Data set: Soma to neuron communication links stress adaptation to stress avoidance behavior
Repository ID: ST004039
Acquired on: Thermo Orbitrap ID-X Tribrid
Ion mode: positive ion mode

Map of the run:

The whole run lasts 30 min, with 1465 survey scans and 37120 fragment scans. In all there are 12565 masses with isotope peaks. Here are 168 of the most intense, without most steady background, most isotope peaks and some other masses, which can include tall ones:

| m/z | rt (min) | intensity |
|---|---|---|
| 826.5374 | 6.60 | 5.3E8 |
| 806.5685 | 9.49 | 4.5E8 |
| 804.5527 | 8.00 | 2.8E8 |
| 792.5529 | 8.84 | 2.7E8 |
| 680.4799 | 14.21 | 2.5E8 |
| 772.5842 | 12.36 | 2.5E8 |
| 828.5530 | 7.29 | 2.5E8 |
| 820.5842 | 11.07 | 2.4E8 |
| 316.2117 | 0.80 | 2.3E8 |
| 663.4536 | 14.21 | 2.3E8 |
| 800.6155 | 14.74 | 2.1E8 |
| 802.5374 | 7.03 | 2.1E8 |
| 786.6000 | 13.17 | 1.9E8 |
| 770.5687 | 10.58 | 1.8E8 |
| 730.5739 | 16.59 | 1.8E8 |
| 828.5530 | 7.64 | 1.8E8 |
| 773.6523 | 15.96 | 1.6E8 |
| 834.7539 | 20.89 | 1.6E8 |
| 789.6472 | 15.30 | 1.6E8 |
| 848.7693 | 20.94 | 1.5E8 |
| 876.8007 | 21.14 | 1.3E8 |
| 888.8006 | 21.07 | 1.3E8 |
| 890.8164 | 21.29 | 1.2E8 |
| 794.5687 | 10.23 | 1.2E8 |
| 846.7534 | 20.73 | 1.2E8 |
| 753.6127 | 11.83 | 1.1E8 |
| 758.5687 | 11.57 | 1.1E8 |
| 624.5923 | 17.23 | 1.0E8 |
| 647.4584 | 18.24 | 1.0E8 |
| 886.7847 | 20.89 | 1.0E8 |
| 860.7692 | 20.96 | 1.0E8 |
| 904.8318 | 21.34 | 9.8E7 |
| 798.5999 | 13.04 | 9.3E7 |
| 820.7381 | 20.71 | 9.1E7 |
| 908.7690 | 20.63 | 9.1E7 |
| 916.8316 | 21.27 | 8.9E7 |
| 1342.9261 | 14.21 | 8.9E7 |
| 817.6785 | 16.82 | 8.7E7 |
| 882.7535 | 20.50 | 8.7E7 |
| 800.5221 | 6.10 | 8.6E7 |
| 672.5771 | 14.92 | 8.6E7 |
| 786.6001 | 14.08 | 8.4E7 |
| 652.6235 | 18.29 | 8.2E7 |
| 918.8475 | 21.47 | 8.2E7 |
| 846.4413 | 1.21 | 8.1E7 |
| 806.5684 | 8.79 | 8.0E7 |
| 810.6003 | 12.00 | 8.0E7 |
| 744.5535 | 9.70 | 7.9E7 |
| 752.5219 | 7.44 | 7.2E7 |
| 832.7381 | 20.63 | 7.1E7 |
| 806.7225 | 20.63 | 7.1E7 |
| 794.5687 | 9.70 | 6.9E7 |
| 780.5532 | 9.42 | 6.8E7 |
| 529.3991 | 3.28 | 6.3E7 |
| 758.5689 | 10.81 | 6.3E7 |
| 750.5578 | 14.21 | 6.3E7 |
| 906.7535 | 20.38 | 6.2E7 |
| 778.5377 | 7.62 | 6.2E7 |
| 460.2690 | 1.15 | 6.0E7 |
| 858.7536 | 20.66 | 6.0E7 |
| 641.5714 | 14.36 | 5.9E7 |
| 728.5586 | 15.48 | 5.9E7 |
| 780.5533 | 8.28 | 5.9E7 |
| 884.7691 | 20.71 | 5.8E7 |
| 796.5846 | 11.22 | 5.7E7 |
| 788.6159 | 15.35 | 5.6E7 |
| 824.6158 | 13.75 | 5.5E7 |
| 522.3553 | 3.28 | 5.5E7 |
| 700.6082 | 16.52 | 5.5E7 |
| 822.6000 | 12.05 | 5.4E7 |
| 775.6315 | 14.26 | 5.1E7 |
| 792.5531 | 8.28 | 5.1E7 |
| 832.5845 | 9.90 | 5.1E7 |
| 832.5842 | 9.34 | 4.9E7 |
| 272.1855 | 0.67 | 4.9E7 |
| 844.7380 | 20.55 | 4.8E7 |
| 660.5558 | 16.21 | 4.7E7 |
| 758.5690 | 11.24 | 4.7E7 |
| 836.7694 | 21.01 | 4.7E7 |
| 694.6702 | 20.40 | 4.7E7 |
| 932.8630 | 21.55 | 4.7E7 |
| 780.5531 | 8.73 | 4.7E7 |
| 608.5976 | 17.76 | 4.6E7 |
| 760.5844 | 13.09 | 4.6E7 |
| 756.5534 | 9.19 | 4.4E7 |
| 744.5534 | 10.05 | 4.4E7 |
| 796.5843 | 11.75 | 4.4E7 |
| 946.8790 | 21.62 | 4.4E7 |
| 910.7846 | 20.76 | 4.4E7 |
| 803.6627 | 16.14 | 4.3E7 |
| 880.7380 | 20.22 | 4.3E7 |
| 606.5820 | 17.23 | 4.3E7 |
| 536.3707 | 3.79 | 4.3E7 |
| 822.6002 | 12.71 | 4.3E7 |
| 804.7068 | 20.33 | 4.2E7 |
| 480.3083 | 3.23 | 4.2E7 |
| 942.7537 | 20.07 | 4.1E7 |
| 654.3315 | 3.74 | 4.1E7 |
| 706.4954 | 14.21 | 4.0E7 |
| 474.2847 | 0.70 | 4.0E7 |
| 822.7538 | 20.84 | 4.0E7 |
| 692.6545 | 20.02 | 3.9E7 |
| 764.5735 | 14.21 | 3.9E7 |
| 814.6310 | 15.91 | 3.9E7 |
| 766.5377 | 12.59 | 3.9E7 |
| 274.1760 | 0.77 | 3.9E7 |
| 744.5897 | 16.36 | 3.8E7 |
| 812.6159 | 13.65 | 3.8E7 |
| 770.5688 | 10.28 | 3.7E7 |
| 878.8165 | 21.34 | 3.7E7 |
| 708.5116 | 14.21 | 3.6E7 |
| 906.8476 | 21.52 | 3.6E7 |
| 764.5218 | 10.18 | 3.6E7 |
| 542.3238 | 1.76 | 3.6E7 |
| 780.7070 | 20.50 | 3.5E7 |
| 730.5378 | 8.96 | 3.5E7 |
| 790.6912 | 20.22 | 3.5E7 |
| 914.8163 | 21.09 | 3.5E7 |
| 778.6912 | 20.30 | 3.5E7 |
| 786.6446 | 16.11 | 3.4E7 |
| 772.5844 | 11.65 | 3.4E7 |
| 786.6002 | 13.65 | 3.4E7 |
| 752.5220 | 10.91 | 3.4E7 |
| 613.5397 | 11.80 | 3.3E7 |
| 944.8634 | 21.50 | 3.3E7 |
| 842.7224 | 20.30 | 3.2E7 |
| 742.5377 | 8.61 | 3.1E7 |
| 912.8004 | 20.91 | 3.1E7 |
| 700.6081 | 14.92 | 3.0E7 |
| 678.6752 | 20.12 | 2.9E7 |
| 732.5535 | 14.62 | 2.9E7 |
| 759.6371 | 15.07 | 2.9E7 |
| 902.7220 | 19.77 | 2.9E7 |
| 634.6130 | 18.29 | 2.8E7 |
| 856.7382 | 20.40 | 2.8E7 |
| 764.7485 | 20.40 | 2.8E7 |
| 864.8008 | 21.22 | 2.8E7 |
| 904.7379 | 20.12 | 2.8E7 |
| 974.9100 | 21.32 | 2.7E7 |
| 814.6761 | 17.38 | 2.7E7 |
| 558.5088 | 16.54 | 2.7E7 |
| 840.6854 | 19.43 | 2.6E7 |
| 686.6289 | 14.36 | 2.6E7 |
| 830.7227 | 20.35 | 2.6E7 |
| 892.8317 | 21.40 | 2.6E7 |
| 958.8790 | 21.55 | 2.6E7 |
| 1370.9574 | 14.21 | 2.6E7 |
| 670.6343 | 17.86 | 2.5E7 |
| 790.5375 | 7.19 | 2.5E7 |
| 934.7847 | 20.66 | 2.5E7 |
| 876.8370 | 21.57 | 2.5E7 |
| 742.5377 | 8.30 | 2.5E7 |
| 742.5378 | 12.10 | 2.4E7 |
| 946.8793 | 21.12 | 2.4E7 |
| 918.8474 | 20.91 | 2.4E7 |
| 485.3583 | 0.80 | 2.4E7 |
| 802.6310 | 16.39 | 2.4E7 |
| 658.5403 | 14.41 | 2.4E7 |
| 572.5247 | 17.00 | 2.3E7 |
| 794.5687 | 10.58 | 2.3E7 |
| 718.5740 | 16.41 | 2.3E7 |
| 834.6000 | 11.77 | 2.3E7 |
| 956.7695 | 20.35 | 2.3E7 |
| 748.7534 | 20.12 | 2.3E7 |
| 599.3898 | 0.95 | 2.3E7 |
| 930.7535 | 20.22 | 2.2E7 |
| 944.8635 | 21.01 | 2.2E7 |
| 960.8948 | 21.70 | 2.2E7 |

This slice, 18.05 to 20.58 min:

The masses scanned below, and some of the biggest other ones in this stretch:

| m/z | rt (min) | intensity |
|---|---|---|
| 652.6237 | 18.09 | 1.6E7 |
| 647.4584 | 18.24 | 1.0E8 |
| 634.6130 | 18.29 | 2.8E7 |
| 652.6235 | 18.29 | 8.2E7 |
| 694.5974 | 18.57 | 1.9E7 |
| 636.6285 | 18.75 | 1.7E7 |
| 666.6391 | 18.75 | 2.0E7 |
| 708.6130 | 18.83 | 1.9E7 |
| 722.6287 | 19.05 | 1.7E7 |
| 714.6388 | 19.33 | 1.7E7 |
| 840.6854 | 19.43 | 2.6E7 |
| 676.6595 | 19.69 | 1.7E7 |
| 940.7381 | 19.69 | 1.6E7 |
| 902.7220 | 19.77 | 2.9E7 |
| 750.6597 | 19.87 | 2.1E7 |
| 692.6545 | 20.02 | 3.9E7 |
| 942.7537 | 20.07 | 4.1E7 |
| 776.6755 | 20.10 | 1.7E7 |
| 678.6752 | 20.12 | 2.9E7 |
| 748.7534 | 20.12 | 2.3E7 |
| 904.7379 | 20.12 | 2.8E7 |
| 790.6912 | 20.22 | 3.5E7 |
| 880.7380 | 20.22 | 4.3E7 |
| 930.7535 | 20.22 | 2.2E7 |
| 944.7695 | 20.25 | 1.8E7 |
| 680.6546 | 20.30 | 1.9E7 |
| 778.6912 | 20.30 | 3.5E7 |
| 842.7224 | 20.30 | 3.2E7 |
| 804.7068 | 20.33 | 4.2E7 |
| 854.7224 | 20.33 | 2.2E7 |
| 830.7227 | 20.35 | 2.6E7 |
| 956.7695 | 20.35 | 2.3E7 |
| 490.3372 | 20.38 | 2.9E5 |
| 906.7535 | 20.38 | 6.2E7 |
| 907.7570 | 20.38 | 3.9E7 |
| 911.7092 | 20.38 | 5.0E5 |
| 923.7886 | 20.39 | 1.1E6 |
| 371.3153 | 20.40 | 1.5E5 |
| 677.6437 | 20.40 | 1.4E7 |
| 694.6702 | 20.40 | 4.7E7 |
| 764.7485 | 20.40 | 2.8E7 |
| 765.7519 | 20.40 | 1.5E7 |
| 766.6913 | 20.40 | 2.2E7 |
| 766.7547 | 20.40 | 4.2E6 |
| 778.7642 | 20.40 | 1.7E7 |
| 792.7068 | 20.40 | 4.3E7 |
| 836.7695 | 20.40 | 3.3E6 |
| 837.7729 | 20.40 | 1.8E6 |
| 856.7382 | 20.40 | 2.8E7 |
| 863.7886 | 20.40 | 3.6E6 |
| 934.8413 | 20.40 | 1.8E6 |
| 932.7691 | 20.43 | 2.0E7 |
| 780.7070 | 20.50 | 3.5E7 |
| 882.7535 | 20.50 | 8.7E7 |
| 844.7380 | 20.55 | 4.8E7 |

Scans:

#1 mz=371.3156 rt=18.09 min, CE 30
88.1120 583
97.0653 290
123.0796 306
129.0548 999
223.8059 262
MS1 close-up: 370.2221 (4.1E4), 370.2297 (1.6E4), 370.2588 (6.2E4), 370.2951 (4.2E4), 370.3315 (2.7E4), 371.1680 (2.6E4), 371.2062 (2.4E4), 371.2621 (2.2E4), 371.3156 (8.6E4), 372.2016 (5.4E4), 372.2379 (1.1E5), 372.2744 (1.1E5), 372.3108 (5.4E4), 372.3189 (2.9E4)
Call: Tentatively Di(2-ethylhexyl) adipate, CCCCC(CC)COC(=O)CCCCC(=O)OCC(CC)CCCC (C22H42O4, [M+H]+). Estimated probability 0.57. Likely class: Fatty Acyls. A better scan would help confirm this. The spectrum may be mixed.
Annotated peaks:
  129.0548 = C6H9O3+
  123.0796 = C8H11O+
  97.0653 = C6H9O+
Candidates for C22H42O4 [M+H]+, with the chance of each:
  Di(2-ethylhexyl) adipate, CCCCC(CC)COC(=O)CCCCC(=O)OCC(CC)CCCC (0.57)
  Dioctyl adipate, CCCCCCCCOC(=O)CCCCC(=O)OCCCCCCCC (0.10)
  6-hexadecoxy-6-oxohexanoic acid, CCCCCCCCCCCCCCCCOC(=O)CCCCC(=O)O (0.03)
  something else (0.30)

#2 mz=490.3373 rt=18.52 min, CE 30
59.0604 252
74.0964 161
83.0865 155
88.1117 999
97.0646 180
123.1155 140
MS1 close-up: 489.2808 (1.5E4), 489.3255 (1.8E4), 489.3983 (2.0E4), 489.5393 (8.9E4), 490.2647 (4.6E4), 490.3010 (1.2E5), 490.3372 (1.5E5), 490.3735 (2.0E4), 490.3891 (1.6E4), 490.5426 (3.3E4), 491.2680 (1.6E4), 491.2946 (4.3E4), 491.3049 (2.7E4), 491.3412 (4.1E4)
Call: By mass alone: 97.0646 C6H9O+, 88.1117 C5H14N+, 74.0964 C4H12N+, 59.0604 C2H7N2+. The spectrum may be mixed.

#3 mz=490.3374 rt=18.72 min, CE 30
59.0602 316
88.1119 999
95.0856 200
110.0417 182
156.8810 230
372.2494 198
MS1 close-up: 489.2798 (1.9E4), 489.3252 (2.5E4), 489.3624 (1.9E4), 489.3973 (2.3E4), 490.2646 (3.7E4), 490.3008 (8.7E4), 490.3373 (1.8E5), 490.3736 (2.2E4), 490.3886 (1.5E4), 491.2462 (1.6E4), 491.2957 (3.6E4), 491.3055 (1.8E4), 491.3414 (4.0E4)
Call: By mass alone: 95.0856 C7H11+, 88.1119 C5H14N+, 59.0602 C2H7N2+.

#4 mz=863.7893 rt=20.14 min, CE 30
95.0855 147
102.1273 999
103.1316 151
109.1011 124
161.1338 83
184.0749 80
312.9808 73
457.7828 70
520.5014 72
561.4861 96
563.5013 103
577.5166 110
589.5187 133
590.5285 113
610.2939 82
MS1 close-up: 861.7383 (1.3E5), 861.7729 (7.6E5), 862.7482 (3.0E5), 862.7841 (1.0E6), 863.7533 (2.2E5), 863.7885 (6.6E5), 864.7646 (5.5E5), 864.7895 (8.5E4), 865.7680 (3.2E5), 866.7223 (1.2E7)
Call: Ion formula probably C54H104NO6+. Estimated probability 0.81. Likely class: Glycerolipids. The selected precursor is its M+1 isotope peak.

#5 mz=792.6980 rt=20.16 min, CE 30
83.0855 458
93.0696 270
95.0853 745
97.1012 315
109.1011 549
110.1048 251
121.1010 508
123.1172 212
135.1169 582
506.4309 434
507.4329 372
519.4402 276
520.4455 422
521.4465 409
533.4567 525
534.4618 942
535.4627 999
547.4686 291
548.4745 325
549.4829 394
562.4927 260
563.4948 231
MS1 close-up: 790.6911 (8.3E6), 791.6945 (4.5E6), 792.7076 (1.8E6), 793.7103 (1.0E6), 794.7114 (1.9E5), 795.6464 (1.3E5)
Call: Ion formula probably C49H92NO6+. The selected precursor is its M+2 isotope peak. Estimated probability 0.62.

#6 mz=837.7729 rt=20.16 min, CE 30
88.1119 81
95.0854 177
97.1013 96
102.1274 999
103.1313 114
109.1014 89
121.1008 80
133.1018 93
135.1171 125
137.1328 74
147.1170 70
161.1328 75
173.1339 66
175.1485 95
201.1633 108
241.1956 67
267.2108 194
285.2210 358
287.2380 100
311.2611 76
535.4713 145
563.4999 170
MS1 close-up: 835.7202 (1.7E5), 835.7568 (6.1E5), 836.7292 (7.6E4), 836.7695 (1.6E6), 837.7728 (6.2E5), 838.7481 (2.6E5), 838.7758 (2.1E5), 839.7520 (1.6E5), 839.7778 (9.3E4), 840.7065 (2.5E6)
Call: Ion formula probably C52H102NO6+. The selected precursor is its M+1 isotope peak. Estimated probability 0.83.

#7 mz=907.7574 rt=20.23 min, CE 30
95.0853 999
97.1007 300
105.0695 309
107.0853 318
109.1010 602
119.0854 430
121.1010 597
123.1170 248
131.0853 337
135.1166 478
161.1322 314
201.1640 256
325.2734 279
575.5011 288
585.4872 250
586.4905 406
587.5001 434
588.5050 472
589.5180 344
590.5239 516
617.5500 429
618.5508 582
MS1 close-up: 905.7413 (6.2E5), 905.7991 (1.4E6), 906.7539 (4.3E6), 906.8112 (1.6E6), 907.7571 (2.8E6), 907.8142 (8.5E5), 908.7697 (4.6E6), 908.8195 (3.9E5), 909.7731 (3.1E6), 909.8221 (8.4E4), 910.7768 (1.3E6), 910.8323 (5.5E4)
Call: Ion formula probably C58H100NO6+.

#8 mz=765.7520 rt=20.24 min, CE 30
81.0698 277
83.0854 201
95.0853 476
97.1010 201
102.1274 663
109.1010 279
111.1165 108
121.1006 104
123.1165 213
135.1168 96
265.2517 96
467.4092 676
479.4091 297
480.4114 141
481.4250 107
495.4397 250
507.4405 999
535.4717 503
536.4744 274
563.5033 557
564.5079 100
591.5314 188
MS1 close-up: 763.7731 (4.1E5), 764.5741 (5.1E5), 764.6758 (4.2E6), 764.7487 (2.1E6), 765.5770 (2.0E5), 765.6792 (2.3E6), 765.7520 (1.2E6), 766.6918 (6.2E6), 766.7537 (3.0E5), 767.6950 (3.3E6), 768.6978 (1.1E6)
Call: By mass alone: 135.1168 C10H15+, 123.1165 C9H15+, 121.1006 C9H13+, 111.1165 C8H15+, 109.1010 C8H13+, 102.1274 C6H16N+, 97.1010 C7H13+, 95.0853 C7H11+, 83.0854 C6H11+, 81.0698 C6H9+. The spectrum may be mixed.

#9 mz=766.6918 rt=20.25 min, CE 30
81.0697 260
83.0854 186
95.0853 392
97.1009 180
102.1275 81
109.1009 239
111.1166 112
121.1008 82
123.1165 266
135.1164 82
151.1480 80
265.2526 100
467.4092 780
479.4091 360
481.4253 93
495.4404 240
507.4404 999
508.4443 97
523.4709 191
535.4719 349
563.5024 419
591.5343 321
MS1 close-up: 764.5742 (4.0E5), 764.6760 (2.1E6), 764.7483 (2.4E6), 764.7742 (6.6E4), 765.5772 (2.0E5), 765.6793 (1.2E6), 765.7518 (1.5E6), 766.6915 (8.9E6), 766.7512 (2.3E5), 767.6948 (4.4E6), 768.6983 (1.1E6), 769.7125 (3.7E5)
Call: [M+NH4]+ of TG 44:1, C47H88O6 (rule-based lipid annotation).
Annotated peaks:
  591.5343 = C38H71O4+
  563.5024 = C36H67O4+
  535.4719 = C34H63O4+
  523.4709 = C33H63O4+
  507.4404 = C32H59O4+
  495.4404 = C31H59O4+
  481.4253 = C30H57O4+
  479.4091 = C30H55O4+
  467.4092 = C29H55O4+
  265.2526 = C18H33O+
  151.1480 = C11H19+
  135.1164 = C10H15+
  123.1165 = C9H15+
  121.1008 = C9H13+
  111.1166 = C8H15+
  109.1009 = C8H13+
  102.1275 = C6H16N+
  97.1009 = C7H13+
  95.0853 = C7H11+
  83.0854 = C6H11+
  81.0697 = C6H9+

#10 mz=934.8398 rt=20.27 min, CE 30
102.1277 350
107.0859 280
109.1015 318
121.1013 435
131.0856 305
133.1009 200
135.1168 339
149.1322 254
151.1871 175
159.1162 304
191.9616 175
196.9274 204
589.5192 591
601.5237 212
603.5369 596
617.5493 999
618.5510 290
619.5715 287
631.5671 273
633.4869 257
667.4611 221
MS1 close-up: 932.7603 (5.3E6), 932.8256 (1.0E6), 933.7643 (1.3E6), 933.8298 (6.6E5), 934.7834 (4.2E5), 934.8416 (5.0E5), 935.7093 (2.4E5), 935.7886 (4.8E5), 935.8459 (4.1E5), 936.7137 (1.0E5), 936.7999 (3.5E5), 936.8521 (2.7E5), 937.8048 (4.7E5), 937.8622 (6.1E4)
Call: By mass alone: 159.1162 C12H15+, 149.1322 C11H17+, 135.1168 C10H15+, 133.1009 C10H13+, 131.0856 C10H11+, 121.1013 C9H13+, 102.1277 C6H16N+.

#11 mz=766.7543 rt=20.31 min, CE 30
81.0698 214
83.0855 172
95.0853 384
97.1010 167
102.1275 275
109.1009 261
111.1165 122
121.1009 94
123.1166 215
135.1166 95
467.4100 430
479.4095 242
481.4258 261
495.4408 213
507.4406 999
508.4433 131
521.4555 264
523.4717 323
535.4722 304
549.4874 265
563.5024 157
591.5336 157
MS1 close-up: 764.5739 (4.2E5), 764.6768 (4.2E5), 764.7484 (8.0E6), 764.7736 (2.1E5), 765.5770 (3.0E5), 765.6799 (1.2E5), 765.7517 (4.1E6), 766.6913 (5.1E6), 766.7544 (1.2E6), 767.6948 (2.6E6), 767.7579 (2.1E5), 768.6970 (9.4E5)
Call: By mass alone: 135.1166 C10H15+, 123.1166 C9H15+, 121.1009 C9H13+, 111.1165 C8H15+, 109.1009 C8H13+, 102.1275 C6H16N+, 97.1010 C7H13+, 95.0853 C7H11+, 83.0855 C6H11+, 81.0698 C6H9+. The spectrum may be mixed.

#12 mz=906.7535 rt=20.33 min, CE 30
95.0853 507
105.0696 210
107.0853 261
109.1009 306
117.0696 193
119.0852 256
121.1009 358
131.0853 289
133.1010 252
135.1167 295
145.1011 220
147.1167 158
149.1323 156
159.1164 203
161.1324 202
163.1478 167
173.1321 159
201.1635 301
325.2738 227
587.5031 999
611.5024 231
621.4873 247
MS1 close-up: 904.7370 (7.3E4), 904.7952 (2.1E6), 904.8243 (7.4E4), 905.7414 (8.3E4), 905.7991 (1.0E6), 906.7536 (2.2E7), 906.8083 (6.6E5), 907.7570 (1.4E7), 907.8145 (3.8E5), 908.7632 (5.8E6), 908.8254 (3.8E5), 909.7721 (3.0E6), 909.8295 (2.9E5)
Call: triacylglycerol; TG 55:8; C58H96O6; [M+NH4]+.
Annotated peaks:
  621.4873 = C41H65O4+
  611.5024 = C40H67O4+
  587.5031 = C38H67O4+
  325.2738 = C20H37O3+
  201.1635 = C15H21+
  173.1321 = C13H17+
  163.1478 = C12H19+
  161.1324 = C12H17+
  159.1164 = C12H15+
  149.1323 = C11H17+
  147.1167 = C11H15+
  145.1011 = C11H13+
  135.1167 = C10H15+
  133.1010 = C10H13+
  131.0853 = C10H11+
  121.1009 = C9H13+
  119.0852 = C9H11+
  117.0696 = C9H9+
  109.1009 = C8H13+
  107.0853 = C8H11+
  105.0696 = C8H9+
  95.0853 = C7H11+

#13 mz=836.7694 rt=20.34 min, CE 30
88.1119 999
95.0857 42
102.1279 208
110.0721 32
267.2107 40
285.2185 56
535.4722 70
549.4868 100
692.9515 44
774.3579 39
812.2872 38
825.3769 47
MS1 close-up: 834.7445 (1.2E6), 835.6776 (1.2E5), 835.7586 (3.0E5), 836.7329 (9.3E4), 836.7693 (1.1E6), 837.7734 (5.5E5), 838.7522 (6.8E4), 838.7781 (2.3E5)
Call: The ion is C52H102NO6+. Estimated probability 0.99. Likely class: Glycerolipids.
Annotated peaks:
  549.4868 = C35H65O4+
  535.4722 = C34H63O4+
  267.2107 = C20H27+
  95.0857 = C7H11+

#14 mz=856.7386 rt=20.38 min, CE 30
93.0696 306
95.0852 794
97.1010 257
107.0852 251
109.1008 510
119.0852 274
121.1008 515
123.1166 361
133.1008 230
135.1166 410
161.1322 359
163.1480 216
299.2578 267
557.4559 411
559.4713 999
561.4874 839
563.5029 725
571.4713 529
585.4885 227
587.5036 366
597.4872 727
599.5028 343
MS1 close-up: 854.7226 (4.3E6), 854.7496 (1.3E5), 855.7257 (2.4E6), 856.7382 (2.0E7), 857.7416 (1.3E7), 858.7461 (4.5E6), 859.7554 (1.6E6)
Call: Lipid: TG 51:5 (C54H94O6, [M+NH4]+). Sum composition; the individual chains are not resolved.
Annotated peaks:
  599.5028 = C39H67O4+
  597.4872 = C39H65O4+
  587.5036 = C38H67O4+
  571.4713 = C37H63O4+
  563.5029 = C36H67O4+
  561.4874 = C36H65O4+
  559.4713 = C36H63O4+
  557.4559 = C36H61O4+
  299.2578 = C18H35O3+
  163.1480 = C12H19+
  161.1322 = C12H17+
  135.1166 = C10H15+
  133.1008 = C10H13+
  123.1166 = C9H15+
  121.1008 = C9H13+
  119.0852 = C9H11+
  109.1008 = C8H13+
  107.0852 = C8H11+
  97.1010 = C7H13+
  95.0852 = C7H11+
  93.0696 = C7H9+

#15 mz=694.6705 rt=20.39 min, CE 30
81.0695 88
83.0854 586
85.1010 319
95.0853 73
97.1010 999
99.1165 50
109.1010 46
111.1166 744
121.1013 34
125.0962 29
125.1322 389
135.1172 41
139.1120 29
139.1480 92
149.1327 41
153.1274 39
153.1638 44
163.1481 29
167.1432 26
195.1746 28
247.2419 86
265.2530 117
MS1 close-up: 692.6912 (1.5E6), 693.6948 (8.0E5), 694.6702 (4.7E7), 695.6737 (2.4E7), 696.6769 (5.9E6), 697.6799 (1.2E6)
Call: Ion C44H88NO4+, likely [M+NH4]+ of C44H84O4; structure open. Estimated probability 0.88.
Annotated peaks:
  265.2530 = C18H33O+
  247.2419 = C18H31+
  153.1638 = C11H21+
  149.1327 = C11H17+
  139.1480 = C10H19+
  135.1172 = C10H15+
  125.1322 = C9H17+
  111.1166 = C8H15+
  109.1010 = C8H13+
  99.1165 = C7H15+
  97.1010 = C7H13+
  95.0853 = C7H11+
  85.1010 = C6H13+
  83.0854 = C6H11+
  81.0695 = C6H9+

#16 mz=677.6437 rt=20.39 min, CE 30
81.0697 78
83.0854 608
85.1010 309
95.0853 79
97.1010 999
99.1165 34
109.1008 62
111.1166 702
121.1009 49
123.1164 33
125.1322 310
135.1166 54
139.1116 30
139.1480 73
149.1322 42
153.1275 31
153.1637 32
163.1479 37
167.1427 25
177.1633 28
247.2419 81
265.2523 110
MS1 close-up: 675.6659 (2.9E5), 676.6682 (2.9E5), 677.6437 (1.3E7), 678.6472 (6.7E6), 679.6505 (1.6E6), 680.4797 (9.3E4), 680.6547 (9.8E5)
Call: Appears at about the same time as scan 15, and the two masses fit one molecule, C44H84O4, as [M+NH4]+ there and [M+H]+ here. That would make the ion C44H85O4+.
Annotated peaks:
  265.2523 = C18H33O+
  247.2419 = C18H31+
  149.1322 = C11H17+
  139.1480 = C10H19+
  135.1166 = C10H15+
  125.1322 = C9H17+
  121.1009 = C9H13+
  111.1166 = C8H15+
  109.1008 = C8H13+
  97.1010 = C7H13+
  95.0853 = C7H11+
  85.1010 = C6H13+
  83.0854 = C6H11+
  81.0697 = C6H9+

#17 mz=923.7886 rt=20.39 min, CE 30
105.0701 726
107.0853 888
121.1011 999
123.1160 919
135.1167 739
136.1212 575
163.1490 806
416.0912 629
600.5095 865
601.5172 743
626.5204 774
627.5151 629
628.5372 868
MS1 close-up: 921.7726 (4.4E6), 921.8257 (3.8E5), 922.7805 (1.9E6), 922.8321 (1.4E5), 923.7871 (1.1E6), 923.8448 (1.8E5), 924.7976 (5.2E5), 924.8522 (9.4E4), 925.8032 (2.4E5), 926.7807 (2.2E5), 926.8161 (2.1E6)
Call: Ion formula probably C59H104NO6+.

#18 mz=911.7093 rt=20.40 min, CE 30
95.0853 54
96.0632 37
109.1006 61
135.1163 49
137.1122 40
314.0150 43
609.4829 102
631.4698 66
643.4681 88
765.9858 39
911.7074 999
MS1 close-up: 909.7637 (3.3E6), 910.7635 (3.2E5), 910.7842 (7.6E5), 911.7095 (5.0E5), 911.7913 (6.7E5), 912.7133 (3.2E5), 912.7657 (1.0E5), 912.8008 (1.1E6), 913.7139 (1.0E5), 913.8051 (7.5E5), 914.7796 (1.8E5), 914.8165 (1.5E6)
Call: Comes out with scan 12, and the two masses fit one molecule, C58H96O6, as [M+NH4]+ there and [M+Na]+ here. The ion is then C58H96NaO6+.
Annotated peaks:
  911.7074 = C58H96NaO6+ (precursor)
  643.4681 = C41H64NaO4+
  609.4829 = C38H66NaO4+
  135.1163 = C10H15+
  109.1006 = C8H13+
  95.0853 = C7H11+

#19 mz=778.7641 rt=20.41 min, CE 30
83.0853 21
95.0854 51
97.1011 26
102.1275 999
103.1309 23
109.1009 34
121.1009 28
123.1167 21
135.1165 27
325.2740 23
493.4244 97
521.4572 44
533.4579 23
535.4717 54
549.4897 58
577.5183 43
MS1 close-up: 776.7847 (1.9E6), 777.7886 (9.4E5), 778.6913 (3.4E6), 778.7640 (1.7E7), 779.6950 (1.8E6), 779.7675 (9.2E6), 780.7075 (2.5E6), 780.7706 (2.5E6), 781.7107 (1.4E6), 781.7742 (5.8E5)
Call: Ion formula probably C50H100NO4+. Estimated probability 0.75.
Annotated peaks:
  95.0854 = C7H11+

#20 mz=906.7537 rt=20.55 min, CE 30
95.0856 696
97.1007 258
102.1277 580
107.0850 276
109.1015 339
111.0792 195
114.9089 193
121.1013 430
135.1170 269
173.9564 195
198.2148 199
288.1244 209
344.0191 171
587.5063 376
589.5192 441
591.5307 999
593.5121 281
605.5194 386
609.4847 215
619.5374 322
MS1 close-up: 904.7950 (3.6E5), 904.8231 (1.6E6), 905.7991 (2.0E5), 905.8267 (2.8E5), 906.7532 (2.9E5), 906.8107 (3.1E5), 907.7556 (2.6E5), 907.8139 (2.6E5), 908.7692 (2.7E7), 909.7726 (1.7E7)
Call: The ion is C58H100NO6+. Estimated probability 0.98. Likely class: Glycerolipids. The spectrum may be mixed.
Annotated peaks:
  609.4847 = C40H65O4+
  593.5121 = C37H69O5+
  589.5192 = C38H69O4+
  587.5063 = C41H65NO+•
  135.1170 = C10H15+
  121.1013 = C9H13+
  111.0792 = C7H11O+
  109.1015 = C8H13+
  107.0850 = C8H11+
  97.1007 = C7H13+
  95.0856 = C7H11+

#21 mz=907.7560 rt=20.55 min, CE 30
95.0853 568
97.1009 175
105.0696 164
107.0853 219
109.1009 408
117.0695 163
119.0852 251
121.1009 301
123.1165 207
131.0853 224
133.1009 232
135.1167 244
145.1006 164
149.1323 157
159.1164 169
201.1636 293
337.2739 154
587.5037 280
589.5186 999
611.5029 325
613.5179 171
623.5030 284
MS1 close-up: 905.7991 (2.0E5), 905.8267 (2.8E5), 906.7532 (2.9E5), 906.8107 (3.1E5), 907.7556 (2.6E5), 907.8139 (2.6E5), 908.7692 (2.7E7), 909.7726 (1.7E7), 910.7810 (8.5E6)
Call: Ion formula probably C58H100NO6+. The spectrum may be mixed.

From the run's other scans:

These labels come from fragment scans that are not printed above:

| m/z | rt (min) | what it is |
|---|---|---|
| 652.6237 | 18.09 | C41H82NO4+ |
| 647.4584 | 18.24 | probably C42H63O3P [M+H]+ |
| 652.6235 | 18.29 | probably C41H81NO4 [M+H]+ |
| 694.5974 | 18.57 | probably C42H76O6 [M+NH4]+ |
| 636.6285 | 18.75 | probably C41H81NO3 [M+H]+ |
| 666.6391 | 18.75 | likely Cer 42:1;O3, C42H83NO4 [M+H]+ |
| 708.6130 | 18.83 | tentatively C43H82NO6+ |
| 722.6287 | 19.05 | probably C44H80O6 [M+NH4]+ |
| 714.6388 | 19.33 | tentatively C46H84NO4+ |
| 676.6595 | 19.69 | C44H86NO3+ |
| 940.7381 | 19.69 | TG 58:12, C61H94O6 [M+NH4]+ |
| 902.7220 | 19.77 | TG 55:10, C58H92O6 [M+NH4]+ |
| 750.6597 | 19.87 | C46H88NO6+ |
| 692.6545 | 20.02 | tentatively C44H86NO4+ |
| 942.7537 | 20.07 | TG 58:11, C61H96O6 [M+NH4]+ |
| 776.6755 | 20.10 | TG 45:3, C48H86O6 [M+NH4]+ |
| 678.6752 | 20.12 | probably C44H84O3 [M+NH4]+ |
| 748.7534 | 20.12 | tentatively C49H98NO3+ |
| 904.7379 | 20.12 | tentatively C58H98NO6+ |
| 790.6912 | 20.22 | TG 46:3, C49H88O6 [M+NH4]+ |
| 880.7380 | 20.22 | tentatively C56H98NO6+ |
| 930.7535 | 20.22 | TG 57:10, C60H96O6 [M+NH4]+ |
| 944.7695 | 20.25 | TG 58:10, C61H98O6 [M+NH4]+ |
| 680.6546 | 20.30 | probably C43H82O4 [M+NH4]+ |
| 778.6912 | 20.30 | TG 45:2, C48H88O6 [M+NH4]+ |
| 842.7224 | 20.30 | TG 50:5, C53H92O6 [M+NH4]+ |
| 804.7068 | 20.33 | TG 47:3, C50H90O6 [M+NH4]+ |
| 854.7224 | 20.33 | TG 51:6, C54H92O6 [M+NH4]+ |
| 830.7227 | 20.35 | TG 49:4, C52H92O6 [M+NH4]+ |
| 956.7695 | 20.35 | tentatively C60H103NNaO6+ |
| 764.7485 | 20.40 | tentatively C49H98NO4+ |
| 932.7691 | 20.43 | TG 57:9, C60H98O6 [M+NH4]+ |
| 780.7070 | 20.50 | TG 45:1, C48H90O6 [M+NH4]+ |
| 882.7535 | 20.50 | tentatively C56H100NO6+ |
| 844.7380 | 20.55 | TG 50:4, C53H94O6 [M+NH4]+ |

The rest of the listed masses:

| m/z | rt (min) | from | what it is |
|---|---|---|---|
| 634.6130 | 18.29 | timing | probably [M+H-H2O]+ of the molecule that gives 652.6235 (C41H81NO4) |
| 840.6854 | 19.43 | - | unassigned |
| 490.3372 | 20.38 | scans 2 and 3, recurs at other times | unassigned (perhaps background, or a peak's tail) |
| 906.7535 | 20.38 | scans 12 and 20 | TG 55:8, C58H96O6 [M+NH4]+ |
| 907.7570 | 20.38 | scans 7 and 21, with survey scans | probably an isotope peak of 906.7535 |
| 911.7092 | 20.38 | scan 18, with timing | probably [M+Na]+ of the molecule that gives 906.7535 (TG 55:8) |
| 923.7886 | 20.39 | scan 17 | perhaps an isotope peak of C59H104NO6+ |
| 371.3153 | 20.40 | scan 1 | tentatively Di(2-ethylhexyl) adipate, C22H42O4 [M+H]+ (the spectrum may be mixed), usually a lab contaminant |
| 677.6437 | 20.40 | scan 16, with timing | probably [M+H]+ of the molecule that gives 694.6702 (C44H84O4) |
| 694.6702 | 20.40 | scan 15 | probably C44H84O4 [M+NH4]+ |
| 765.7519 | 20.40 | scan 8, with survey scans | probably an isotope peak of 764.7485 |
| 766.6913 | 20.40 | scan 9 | TG 44:1, C47H88O6 [M+NH4]+ |
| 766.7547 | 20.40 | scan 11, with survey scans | probably an isotope peak of 764.7485 |
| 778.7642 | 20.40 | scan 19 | tentatively C50H100NO4+ |
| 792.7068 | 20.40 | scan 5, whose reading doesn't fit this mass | unassigned |
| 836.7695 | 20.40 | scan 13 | C52H102NO6+ |
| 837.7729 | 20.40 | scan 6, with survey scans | probably an isotope peak of 836.7695 |
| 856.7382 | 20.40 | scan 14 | TG 51:5, C54H94O6 [M+NH4]+ |
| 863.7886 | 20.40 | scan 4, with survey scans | probably an isotope peak of 862.7852 |
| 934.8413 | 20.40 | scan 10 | unassigned |

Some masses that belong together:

- At 18.29 min, 2 masses probably come from one molecule, C41H81NO4: 652.6235 [M+H]+ and 634.6130 [M+H-H2O]+.
- At 20.38 min, 2 masses probably come from one molecule, TG 55:8 (C58H96O6): 906.7535 [M+NH4]+ and 911.7092 [M+Na]+.
- At 20.40 min, 2 masses probably come from one molecule, C44H84O4: 694.6702 [M+NH4]+ and 677.6437 [M+H]+.